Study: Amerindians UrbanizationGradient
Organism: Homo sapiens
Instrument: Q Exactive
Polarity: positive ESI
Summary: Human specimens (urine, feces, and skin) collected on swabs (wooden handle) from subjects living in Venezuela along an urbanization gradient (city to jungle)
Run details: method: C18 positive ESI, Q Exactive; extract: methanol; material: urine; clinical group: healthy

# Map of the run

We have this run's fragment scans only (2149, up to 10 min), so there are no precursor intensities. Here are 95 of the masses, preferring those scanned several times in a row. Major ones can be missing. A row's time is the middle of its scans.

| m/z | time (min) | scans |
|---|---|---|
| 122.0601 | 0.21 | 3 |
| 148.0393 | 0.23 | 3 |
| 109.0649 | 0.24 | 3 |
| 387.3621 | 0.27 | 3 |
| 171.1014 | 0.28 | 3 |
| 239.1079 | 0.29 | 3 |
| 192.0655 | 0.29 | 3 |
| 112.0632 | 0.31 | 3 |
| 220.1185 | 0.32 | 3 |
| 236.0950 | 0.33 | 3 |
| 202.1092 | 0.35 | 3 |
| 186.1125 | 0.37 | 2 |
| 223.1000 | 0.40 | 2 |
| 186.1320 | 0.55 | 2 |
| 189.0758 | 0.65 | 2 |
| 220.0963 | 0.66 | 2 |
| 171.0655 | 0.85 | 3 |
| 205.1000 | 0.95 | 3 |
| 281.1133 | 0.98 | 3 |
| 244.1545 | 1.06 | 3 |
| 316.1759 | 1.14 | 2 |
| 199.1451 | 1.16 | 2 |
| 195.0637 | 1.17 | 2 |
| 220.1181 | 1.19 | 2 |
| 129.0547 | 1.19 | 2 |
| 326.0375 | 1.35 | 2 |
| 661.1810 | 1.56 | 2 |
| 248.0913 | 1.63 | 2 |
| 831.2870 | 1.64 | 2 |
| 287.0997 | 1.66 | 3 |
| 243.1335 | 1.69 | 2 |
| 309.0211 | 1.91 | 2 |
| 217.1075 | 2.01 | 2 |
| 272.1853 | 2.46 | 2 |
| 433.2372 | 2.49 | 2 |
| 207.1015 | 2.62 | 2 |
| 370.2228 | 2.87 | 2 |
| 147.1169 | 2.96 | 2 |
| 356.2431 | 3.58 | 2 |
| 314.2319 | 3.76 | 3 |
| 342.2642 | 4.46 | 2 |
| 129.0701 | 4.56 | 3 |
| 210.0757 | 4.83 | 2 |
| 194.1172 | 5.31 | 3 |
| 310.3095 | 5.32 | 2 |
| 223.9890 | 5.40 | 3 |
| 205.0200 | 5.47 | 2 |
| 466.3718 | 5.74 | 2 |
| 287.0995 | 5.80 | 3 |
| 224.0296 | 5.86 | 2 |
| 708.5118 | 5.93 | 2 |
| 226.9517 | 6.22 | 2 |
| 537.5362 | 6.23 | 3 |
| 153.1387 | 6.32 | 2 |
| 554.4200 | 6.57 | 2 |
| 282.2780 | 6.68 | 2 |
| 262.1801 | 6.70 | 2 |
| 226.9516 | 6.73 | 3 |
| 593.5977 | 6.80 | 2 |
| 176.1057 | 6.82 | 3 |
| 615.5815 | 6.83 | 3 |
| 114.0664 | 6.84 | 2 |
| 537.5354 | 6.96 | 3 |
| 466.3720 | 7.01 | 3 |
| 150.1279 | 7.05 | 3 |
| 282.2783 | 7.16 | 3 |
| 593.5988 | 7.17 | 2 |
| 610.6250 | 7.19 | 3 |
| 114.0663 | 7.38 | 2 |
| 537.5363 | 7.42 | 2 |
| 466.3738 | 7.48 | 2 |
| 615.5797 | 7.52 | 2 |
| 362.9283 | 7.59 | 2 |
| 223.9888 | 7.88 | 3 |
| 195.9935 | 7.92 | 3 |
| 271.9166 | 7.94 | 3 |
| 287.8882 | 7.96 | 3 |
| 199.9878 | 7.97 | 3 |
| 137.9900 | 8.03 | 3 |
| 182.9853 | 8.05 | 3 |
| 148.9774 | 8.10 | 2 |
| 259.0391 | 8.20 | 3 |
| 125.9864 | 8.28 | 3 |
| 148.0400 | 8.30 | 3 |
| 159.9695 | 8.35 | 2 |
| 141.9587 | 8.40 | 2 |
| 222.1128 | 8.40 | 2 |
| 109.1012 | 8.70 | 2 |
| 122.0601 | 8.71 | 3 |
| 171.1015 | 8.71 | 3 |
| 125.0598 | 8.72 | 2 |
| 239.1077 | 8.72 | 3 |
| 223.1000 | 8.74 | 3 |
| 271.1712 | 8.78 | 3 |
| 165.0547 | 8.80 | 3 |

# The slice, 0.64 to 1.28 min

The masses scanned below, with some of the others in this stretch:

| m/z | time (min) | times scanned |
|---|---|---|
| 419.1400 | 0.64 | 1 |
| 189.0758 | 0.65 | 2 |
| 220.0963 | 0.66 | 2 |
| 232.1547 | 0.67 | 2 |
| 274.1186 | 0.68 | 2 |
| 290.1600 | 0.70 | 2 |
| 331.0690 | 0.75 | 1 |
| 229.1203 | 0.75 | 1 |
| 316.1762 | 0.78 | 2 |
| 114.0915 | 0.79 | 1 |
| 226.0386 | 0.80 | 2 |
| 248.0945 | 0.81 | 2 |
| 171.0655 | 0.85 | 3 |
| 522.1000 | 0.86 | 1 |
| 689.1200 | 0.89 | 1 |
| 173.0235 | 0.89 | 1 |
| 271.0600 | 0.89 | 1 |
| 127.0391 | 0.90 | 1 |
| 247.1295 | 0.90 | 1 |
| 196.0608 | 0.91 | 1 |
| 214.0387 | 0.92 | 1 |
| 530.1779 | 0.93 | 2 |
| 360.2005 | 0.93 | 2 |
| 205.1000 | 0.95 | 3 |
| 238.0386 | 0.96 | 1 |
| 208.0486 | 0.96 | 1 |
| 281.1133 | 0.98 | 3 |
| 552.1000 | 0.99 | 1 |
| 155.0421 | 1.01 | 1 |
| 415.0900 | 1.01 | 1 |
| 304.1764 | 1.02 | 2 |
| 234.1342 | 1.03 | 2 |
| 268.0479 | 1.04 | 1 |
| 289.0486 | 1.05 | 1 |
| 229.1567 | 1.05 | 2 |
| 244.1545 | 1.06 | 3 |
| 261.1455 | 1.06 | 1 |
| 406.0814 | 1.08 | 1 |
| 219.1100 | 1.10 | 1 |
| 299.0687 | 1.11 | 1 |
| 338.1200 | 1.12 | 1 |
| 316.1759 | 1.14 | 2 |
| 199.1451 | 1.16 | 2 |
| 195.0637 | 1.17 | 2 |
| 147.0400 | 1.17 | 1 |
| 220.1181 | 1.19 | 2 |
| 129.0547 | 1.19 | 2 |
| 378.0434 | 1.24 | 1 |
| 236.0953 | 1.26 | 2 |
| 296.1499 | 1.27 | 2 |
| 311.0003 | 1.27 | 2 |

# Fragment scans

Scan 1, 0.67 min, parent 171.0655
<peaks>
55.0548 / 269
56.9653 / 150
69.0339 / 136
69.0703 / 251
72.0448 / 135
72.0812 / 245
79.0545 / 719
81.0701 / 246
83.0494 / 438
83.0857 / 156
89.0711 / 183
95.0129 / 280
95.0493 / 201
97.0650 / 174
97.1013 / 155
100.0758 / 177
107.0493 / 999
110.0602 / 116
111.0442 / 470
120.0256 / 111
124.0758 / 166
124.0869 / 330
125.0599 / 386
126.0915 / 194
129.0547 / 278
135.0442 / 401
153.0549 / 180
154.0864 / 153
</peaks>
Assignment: Composition C8H11O4+; not identified further. (p = 1.00).
Peak formulas, by exact mass: 55.0548 C4H7+ | 69.0339 C4H5O+ | 69.0703 C5H9+ | 79.0545 C6H7+ | 81.0701 C6H9+ | 83.0494 C5H7O+ | 83.0857 C6H11+ | 95.0129 C5H3O2+ | 95.0493 C6H7O+ | 97.0650 C6H9O+ | 107.0493 C7H7O+ | 111.0442 C6H7O2+ | 125.0599 C7H9O2+ | 129.0547 C6H9O3+ | 135.0442 C8H7O2+ | 153.0549 C8H9O3+

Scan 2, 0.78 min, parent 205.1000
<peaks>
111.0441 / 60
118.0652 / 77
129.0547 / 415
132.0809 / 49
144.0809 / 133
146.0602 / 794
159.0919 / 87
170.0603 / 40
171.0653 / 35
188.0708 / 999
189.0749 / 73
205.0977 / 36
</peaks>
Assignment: Likely formula C11H12N2O2 ([M+H]+, ion C11H13N2O2+). (p = 0.90).
Peak formulas, by exact mass: 111.0441 C6H7O2+ | 118.0652 C8H8N+ | 132.0809 C9H10N+ | 144.0809 C10H10N+ | 146.0602 C9H8NO+ | 159.0919 C10H11N2+ | 188.0708 C11H10NO2+ | 205.0977 precursor

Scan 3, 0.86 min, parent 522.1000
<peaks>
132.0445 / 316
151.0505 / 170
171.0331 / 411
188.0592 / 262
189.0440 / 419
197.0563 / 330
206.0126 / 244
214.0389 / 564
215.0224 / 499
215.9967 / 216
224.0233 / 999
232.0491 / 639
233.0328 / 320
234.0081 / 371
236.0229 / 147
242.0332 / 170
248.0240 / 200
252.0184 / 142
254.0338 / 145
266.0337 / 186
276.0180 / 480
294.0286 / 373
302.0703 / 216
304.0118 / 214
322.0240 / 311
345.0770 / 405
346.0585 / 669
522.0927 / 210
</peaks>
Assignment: No formula scored well. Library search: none.

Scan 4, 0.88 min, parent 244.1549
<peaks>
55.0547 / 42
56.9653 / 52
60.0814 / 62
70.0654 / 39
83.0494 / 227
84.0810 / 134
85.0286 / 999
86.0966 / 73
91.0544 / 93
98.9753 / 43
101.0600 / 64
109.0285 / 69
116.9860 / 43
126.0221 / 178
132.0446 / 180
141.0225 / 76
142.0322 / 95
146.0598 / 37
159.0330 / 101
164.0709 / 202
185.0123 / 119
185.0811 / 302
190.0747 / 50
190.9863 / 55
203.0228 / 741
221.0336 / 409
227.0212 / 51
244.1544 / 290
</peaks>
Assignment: acylcarnitine; CAR 5:1; C12H21NO4; [M+H]+. Double-bond position and branching are not determined.
Peak formulas, by exact mass: 55.0547 C4H7+ | 60.0814 C3H10N+ | 83.0494 C5H7O+ | 84.0810 C5H10N+ | 85.0286 C4H5O2+ | 86.0966 C5H12N+ | 91.0544 C7H7+ | 101.0600 C5H9O2+ | 109.0285 C6H5O2+ | 132.0446 C8H6NO+ | 164.0709 C9H10NO2+ | 185.0811 C9H13O4+ | 244.1544 precursor

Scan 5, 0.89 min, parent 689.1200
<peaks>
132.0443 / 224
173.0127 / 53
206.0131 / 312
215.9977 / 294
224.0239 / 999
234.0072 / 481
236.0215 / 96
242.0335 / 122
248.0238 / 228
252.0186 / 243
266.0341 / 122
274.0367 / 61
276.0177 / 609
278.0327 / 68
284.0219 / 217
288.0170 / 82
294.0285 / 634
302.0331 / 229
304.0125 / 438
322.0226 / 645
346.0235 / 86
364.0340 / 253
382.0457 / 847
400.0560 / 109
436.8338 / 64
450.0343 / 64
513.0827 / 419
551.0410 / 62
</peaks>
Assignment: No formula scored well. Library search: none.

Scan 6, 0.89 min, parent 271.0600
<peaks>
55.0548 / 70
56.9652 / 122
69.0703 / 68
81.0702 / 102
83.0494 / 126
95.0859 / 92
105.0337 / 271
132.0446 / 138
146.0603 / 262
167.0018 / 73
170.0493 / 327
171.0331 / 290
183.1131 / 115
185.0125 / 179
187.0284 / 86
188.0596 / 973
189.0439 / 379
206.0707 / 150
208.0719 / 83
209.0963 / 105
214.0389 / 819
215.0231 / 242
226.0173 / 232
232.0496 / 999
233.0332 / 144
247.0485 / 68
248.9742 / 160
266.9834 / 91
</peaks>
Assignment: Fragments with one fitting formula: 83.0494 C5H7O+, 81.0702 C6H9+, 69.0703 C5H9+, 55.0548 C4H7+. No formula scored well. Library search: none.

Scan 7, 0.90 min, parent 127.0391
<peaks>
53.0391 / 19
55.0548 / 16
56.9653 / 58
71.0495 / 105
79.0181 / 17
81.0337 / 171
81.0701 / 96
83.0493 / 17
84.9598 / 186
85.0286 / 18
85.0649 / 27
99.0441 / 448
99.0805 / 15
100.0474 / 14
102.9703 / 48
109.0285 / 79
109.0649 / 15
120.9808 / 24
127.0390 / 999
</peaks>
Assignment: Composition C6H7O3+; not identified further. (p = 1.00).
Peak formulas, by exact mass: 53.0391 C4H5+ | 71.0495 C4H7O+ | 81.0337 C5H5O+ | 99.0441 C5H7O2+ | 109.0285 C6H5O2+ | 127.0390 precursor

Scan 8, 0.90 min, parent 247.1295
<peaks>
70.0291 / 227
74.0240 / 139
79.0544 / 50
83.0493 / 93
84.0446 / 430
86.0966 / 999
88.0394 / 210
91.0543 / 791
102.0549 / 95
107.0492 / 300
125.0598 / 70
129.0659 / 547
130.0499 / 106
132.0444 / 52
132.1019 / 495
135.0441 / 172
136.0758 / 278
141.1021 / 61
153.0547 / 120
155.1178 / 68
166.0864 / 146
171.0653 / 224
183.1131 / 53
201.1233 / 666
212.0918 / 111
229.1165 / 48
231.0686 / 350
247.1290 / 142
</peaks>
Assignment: Likely formula C10H18N2O5 ([M+H]+, ion C10H19N2O5+). (p = 0.99).
Peak formulas, by exact mass: 70.0291 C3H4NO+ | 74.0240 C2H4NO2+ | 79.0544 C6H7+ | 83.0493 C5H7O+ | 84.0446 C4H6NO+ | 86.0966 C5H12N+ | 88.0394 C3H6NO2+ | 91.0543 C7H7+ | 102.0549 C4H8NO2+ | 107.0492 C7H7O+ | 125.0598 C7H9O2+ | 129.0659 C5H9N2O2+ | 130.0499 C5H8NO3+ | 132.0444 C8H6NO+ | 132.1019 C6H14NO2+ | 135.0441 C8H7O2+ | 136.0758 C8H10NO+ | 141.1021 C7H13N2O+ | 153.0547 C8H9O3+ | 155.1178 C8H15N2O+ | 166.0864 C9H12NO2+ | 171.0653 C8H11O4+ | 183.1131 C9H15N2O2+ | 201.1233 C9H17N2O3+ | 212.0918 C10H14NO4+ | 247.1290 precursor
Ranked candidates for C10H18N2O5 [M+H]+: Asp-Ile, CCC(C)C(NC(=O)C(N)CC(=O)O)C(=O)O 7% | beta-Asp-Ile, CCC(C)C(NC(=O)CC(N)C(=O)O)C(=O)O 3% | beta-Aspartylleucine, CC(C)CC(NC(=O)CC(N)C(=O)O)C(=O)O 3% | other 87%

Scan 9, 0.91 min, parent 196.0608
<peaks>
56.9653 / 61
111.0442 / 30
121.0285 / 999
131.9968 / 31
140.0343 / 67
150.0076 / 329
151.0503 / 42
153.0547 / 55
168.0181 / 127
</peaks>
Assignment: Composition C9H10NO4+; not identified further. (p = 1.00).
Peak formulas, by exact mass: 121.0285 C7H5O2+ | 140.0343 C6H6NO3+ | 153.0547 C8H9O3+

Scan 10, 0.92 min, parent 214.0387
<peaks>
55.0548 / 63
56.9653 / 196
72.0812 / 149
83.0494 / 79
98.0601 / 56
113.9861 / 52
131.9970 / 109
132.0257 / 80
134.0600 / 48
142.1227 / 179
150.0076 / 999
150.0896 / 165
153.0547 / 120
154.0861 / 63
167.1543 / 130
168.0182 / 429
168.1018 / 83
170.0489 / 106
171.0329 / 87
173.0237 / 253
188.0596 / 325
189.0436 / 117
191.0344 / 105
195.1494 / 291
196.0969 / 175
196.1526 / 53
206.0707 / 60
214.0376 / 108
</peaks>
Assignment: Losses from the precursor: CO2 to 170.0489. Fragments with one fitting formula: 83.0494 C5H7O+, 72.0812 C4H10N+, 55.0548 C4H7+. No formula scored well. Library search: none.

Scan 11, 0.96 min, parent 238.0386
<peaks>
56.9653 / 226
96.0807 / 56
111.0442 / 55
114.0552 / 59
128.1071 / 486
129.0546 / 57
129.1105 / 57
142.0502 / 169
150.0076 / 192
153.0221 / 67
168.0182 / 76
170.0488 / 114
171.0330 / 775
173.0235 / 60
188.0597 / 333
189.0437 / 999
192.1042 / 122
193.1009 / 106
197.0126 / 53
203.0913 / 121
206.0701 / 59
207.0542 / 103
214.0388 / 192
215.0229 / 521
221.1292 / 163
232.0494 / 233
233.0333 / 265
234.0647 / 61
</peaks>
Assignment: Fragments with one fitting formula: 142.0502 C6H8NO3+, 114.0552 C5H8NO2+, 96.0807 C6H10N+. No formula scored well. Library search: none.

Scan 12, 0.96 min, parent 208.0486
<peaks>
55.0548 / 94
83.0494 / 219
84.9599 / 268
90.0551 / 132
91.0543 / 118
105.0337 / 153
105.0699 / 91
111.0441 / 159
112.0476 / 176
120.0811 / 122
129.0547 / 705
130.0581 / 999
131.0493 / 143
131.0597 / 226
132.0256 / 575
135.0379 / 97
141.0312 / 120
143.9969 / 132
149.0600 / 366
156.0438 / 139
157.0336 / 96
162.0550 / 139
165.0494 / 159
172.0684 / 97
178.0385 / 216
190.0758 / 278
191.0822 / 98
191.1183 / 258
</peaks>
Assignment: Losses from the precursor: CH2O to 178.0385. Fragments with one fitting formula: 90.0551 C3H8NO2+, 55.0548 C4H7+. No formula scored well. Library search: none.

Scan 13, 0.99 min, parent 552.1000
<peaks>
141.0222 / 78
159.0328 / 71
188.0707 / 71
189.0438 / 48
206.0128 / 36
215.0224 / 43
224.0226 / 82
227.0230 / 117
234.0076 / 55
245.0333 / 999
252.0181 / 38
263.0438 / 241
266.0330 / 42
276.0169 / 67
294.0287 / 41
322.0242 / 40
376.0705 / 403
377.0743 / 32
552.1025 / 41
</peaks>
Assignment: Losses from the precursor: C6H8O6 to 376.0705. Tentative formulas, best first: C15H28N3O15P2+ 0.64. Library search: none.

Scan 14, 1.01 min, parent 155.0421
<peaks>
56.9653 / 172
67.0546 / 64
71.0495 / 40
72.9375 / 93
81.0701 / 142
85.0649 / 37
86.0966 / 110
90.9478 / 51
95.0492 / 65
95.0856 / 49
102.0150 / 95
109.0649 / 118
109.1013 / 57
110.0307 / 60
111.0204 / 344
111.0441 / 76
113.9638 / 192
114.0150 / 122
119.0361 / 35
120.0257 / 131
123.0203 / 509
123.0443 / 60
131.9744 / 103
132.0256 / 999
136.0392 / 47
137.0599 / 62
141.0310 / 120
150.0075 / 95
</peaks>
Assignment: Fragments with one fitting formula: 81.0701 C6H9+. No formula scored well. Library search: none.

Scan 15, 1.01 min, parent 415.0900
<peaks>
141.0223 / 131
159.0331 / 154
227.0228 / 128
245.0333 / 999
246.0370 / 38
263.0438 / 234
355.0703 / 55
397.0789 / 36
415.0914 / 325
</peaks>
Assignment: Reads as metal adduct ion. (p = 0.73)

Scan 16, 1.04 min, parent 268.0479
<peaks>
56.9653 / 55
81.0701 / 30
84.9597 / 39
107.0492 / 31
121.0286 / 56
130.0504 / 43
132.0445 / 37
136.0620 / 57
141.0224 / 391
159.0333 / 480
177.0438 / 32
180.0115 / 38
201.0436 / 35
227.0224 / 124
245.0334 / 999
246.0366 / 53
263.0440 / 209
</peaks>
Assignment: Reads as metal adduct ion. (p = 0.76)

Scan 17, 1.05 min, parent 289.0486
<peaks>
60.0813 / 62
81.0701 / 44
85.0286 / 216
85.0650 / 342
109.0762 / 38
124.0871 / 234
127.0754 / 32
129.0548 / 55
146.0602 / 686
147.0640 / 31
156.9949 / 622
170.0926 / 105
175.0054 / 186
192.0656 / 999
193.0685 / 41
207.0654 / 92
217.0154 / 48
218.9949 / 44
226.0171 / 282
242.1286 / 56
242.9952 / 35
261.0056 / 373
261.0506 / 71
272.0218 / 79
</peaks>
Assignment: Composition C10H13N2O6S+; not identified further. (p = 0.95).
Peak formulas, by exact mass: 81.0701 C6H9+ | 85.0286 C4H5O2+ | 85.0650 C5H9O+ | 129.0548 C6H9O3+ | 146.0602 C9H8NO+ | 156.9949 C6H5O3S+ | 175.0054 C6H7O4S+ | 192.0656 C10H10NO3+ | 218.9949 C7H7O6S+ | 226.0171 C9H8NO4S+ | 272.0218 C10H10NO6S+

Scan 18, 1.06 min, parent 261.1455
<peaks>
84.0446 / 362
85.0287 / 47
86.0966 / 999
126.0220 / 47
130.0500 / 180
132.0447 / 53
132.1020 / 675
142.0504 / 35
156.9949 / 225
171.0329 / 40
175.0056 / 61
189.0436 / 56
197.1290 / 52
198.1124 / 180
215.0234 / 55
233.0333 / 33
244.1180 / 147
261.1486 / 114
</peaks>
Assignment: [M+H]+ of C11H20N2O5. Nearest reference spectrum gamma-Glutamylleucine, CC(C)CC(NC(=O)CCC(N)C(=O)O)C(=O)O; the fit is partial, so an isomer is as likely. Class: Carboxylic acids and derivatives.
Peak formulas, by exact mass: 84.0446 C4H6NO+ | 86.0966 C5H12N+ | 130.0500 C5H8NO3+ | 132.1020 C6H14NO2+ | 142.0504 C6H8NO3+ | 198.1124 C10H16NO3+ | 244.1180 C11H18NO5+

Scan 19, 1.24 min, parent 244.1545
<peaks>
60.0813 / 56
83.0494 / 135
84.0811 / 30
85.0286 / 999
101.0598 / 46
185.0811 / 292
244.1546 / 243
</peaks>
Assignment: Composition C12H22NO4+; not identified further. (p = 1.00). Likely class: Fatty Acyls.
Peak formulas, by exact mass: 60.0813 C3H10N+ | 83.0494 C5H7O+ | 85.0286 C4H5O2+ | 101.0598 C5H9O2+ | 185.0811 C9H13O4+ | 244.1546 precursor

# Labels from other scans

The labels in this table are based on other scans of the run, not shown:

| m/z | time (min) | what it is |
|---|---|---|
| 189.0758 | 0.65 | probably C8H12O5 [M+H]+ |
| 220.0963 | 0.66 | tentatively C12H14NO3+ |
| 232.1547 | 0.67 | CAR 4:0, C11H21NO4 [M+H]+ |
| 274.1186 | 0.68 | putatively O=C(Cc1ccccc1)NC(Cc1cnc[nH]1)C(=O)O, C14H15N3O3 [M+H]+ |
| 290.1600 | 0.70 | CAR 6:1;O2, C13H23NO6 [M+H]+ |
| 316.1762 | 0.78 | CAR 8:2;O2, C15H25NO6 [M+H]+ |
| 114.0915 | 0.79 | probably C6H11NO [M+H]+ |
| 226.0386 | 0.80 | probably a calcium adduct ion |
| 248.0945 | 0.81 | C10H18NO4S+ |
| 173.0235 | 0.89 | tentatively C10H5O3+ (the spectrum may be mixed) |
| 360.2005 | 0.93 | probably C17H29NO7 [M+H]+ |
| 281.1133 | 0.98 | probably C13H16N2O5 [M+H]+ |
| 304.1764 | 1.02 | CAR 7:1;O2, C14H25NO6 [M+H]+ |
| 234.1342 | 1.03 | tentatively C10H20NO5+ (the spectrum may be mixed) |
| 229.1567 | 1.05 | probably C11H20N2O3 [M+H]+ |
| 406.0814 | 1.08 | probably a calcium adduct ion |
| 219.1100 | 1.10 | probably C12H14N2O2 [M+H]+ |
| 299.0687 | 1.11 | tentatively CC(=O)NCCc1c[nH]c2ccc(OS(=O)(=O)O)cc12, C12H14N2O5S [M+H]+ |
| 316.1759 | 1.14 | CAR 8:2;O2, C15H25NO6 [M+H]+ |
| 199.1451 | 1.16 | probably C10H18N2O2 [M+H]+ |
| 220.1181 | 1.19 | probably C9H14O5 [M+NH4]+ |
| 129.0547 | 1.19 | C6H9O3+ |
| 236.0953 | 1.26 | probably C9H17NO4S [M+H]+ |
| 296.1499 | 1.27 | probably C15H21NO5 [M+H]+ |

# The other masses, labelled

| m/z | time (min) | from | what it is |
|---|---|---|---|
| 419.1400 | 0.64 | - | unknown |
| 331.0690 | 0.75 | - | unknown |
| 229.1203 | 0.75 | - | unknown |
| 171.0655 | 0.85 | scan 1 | C8H11O4+ |
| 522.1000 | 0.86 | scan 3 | unknown |
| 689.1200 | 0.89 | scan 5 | unknown |
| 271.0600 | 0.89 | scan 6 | unknown |
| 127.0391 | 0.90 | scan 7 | C6H7O3+ |
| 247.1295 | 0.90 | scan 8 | probably C10H18N2O5 [M+H]+ |
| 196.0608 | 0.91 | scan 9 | C9H10NO4+ |
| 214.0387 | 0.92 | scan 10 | unknown |
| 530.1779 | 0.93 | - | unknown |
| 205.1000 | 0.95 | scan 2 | probably C11H12N2O2 [M+H]+ |
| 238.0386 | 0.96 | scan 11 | unknown |
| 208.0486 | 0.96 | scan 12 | unknown |
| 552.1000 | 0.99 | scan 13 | unknown |
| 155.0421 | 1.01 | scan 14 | unknown |
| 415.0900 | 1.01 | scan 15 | probably a metal adduct ion |
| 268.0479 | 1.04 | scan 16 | probably a metal adduct ion |
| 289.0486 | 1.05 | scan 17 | C10H13N2O6S+ |
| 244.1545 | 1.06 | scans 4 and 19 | CAR 5:1, C12H21NO4 [M+H]+ |
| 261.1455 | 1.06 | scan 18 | tentatively gamma-Glutamylleucine or an isomer, C11H20N2O5 [M+H]+ |
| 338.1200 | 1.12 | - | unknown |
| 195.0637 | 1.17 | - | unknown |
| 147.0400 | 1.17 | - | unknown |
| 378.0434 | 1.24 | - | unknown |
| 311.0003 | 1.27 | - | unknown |